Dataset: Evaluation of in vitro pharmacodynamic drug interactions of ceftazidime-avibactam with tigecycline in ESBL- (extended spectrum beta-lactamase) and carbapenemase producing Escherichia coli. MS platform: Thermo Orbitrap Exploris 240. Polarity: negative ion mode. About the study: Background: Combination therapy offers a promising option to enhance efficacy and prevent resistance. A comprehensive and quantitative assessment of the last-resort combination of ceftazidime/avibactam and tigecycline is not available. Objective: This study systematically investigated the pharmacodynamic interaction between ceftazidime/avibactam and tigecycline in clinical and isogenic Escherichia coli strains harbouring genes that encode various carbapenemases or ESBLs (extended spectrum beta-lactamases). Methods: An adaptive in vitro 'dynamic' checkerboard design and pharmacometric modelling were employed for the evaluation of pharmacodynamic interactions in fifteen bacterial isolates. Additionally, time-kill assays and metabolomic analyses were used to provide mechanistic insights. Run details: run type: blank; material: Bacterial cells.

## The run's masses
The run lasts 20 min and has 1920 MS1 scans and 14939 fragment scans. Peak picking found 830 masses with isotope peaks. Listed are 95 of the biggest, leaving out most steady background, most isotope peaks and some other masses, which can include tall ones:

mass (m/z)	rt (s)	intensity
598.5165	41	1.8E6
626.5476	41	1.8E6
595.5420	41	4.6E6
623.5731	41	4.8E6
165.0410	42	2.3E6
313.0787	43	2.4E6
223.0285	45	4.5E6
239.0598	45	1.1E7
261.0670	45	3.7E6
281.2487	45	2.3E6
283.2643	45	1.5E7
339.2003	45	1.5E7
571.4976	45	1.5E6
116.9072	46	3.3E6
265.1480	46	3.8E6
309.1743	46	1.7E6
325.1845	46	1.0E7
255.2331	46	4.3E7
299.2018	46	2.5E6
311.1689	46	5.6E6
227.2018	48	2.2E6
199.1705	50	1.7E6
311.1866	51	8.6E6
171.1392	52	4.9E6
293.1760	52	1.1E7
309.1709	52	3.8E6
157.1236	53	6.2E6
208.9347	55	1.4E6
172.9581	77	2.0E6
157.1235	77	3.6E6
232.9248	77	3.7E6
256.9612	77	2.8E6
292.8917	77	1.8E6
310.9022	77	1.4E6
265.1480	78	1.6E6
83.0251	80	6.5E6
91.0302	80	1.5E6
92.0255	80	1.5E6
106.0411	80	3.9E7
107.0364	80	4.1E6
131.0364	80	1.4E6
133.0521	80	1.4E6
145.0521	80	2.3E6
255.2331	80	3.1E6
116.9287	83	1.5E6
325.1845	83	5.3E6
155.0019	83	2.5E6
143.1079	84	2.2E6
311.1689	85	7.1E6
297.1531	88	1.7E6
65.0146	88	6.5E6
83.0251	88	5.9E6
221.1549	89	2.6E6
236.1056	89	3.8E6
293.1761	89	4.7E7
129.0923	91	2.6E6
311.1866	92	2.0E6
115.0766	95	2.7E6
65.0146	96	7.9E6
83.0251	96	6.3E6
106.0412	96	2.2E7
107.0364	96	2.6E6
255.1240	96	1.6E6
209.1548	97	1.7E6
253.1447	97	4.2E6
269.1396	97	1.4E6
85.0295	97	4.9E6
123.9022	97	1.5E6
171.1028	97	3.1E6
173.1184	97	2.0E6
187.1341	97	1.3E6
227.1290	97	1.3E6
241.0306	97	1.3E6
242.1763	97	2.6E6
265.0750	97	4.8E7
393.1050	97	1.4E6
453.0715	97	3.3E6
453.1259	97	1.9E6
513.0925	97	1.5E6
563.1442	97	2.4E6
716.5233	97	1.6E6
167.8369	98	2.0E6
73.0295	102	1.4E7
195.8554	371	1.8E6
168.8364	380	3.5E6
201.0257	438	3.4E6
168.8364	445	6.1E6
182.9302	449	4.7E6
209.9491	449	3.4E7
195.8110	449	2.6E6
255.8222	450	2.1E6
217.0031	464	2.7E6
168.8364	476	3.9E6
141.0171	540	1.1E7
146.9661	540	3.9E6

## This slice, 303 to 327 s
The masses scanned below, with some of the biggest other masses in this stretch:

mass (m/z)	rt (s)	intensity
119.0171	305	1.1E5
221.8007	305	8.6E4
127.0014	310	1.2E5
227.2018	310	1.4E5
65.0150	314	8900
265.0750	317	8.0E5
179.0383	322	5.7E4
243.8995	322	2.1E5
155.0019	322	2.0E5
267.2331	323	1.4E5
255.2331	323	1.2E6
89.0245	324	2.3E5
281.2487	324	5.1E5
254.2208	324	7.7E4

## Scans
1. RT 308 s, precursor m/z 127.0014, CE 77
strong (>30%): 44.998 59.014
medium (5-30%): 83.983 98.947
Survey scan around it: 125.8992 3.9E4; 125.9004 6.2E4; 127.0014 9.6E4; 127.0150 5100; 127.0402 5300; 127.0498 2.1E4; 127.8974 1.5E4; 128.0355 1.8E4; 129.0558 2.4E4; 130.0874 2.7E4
Probably not a sample metabolite as such: salt cluster ion, C3H4O4Na-. This scan alone may not settle the call.

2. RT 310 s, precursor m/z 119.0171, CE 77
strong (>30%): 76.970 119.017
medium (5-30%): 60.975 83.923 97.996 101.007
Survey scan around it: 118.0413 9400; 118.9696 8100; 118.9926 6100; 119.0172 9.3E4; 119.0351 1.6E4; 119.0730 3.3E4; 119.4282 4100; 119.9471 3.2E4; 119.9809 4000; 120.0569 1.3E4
Likely formula C4H8O2S ([M-H]-, ion C4H7O2S-).
Candidates for C4H8O2S [M-H]-, with the chance of each:
0.25 4-sulfanylbutanoic acid, O=C(O)CCCS
0.75 other
Assigned peaks:
60.975 CHOS- (loss of C3H6O)
76.970 CHO2S- (loss of C3H6)
101.007 C4H5OS- (loss of H2O)
119.017 C4H7O2S- precursor

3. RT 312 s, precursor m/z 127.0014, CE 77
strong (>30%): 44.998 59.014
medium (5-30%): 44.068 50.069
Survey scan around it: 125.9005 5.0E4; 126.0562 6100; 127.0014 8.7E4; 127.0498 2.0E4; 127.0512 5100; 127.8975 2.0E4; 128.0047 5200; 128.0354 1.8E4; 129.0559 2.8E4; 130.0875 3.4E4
Probably not a sample metabolite as such: salt cluster ion, C3H4O4Na-.

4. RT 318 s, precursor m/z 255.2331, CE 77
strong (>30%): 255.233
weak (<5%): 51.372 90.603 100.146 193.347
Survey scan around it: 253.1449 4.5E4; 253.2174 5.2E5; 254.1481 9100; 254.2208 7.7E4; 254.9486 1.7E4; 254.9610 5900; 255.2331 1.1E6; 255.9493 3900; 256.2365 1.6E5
Composition C16H31O2-; not identified further. This scan alone may not settle the call.

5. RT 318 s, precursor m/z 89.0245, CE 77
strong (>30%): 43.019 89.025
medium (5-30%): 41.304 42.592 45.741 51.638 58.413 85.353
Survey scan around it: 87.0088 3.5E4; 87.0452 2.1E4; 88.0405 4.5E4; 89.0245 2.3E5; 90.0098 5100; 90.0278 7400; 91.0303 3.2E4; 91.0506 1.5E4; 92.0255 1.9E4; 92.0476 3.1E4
Composition C3H5O3-; not identified further. This scan alone may not settle the call.

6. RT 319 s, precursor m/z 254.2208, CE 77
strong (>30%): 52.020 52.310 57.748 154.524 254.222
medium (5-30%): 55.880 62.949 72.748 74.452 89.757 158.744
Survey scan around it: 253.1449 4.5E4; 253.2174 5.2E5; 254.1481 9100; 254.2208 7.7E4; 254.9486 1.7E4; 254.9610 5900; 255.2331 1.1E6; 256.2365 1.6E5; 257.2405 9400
Best ion formula, uncertain: C16H29O2-. What was isolated is the M+1 isotope of that ion.

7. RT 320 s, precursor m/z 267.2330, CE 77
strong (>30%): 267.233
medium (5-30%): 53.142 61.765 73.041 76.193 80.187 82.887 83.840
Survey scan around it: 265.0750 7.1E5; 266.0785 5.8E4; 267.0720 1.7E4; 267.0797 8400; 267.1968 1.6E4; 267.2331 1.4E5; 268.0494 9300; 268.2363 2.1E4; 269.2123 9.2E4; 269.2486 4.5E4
Best ion formula, uncertain: C17H31O2-. This scan alone may not settle the call.

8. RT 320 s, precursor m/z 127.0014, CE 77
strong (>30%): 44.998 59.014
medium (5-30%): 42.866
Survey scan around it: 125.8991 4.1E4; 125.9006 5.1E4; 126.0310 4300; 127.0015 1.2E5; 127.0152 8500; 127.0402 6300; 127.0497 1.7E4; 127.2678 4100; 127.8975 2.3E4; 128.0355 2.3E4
Probably not a sample metabolite as such: salt cluster ion, C3H4O4Na-.

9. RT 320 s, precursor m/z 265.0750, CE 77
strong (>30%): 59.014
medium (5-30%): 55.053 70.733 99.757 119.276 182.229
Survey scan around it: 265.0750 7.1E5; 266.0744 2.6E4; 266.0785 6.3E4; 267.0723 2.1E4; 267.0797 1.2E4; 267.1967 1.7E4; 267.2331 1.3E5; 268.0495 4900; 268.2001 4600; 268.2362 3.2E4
Likely formula C10H18O6S ([M-H]-, ion C10H17O6S-). This scan alone may not settle the call.
Assigned peaks:
59.014 C2H3O2-

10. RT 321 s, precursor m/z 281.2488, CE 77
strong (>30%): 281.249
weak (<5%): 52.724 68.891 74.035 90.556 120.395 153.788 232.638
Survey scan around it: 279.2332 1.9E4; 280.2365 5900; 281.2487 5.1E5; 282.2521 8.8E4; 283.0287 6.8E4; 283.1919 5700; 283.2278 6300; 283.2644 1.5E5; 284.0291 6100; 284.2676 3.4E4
Composition C18H33O2-; not identified further. This scan alone may not settle the call.

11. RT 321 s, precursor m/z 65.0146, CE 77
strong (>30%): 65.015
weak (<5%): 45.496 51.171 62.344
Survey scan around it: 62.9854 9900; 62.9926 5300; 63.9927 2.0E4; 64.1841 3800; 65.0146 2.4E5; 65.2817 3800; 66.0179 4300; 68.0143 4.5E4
Best ion formula, uncertain: C3HN2-. This scan alone may not settle the call.

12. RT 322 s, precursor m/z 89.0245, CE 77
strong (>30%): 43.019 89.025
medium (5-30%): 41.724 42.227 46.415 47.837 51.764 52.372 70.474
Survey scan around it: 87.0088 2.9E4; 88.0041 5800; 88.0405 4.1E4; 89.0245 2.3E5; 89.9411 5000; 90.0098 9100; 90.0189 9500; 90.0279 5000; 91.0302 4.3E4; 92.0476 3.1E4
Composition C3H5O3-; not identified further. This scan alone may not settle the call.

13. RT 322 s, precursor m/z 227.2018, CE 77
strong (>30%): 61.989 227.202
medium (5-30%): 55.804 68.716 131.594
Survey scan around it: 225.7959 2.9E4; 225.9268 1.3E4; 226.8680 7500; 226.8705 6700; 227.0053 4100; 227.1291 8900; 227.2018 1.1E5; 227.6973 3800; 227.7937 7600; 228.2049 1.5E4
Composition C14H27O2-; not identified further. This scan alone may not settle the call. Some main peaks are unassigned, so the spectrum may be mixed.

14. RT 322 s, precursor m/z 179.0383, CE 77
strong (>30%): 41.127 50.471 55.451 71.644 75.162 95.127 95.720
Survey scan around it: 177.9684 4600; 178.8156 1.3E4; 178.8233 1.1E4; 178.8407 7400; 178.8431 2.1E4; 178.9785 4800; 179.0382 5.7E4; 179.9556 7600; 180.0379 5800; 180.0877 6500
Best ion formula, uncertain: C6H11O4S-. This ion alone may not settle the call. Some main peaks are unassigned, so the spectrum may be mixed.

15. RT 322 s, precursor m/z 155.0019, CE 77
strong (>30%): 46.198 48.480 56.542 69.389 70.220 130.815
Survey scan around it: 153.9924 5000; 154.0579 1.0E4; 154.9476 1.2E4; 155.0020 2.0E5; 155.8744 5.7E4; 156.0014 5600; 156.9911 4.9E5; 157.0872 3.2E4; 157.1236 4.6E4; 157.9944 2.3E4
Best ion formula, uncertain: C3H7O5S-. This ion alone may not settle the call. Some main peaks are unassigned, so the spectrum may be mixed.

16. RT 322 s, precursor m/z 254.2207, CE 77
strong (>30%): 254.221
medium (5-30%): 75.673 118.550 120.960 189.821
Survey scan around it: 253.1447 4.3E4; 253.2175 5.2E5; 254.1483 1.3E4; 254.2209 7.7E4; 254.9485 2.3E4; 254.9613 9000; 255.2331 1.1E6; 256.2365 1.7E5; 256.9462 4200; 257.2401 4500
Best ion formula, uncertain: C16H29O2-. What was isolated is the M+1 isotope of that ion.

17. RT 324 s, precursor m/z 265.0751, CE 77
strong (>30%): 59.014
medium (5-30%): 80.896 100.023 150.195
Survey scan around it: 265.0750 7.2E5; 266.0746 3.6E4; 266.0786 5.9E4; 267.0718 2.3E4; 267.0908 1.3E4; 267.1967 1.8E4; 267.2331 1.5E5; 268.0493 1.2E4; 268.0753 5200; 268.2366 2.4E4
Best ion formula, uncertain: C10H17O6S-.
Assigned peaks:
59.014 C2H3O2-

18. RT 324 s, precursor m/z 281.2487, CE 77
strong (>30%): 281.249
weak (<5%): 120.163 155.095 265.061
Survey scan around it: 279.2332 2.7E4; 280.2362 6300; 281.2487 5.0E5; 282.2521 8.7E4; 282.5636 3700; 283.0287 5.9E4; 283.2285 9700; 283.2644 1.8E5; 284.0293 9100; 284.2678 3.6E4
Best ion formula, uncertain: C18H33O2-. This scan alone may not settle the call.

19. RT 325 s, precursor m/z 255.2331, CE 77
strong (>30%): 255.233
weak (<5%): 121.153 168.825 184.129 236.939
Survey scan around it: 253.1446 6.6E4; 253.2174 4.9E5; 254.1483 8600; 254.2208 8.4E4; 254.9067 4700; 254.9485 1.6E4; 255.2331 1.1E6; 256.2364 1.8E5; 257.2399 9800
Best ion formula, uncertain: C16H31O2-. This scan alone may not settle the call.

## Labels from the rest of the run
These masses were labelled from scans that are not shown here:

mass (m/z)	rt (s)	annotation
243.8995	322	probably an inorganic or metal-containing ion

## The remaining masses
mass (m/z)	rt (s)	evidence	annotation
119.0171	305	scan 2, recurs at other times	probably C4H8O2S [M-H]- (perhaps background, or a peak's tail)
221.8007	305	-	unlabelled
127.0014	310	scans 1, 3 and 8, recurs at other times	probably a salt cluster ion (perhaps background, or a peak's tail)
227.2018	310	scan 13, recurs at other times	probably C14H27O2- (the spectrum may be mixed) (perhaps background, or a peak's tail)
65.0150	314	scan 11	tentatively C3HN2-
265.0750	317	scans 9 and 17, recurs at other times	probably C10H18O6S [M-H]- (perhaps background, or a peak's tail)
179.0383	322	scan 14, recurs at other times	tentatively C6H11O4S- (the spectrum may be mixed) (perhaps background, or a peak's tail)
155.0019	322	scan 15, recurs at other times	tentatively C3H7O5S- (the spectrum may be mixed) (perhaps background, or a peak's tail)
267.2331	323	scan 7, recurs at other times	tentatively C17H31O2- (perhaps background, or a peak's tail)
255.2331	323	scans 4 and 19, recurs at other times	probably C16H31O2- (perhaps background, or a peak's tail)
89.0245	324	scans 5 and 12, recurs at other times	probably C3H5O3- (perhaps background, or a peak's tail)
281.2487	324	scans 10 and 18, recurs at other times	probably C18H33O2- (perhaps background, or a peak's tail)
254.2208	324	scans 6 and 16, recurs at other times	perhaps an isotope peak of C16H29O2- (perhaps background, or a peak's tail)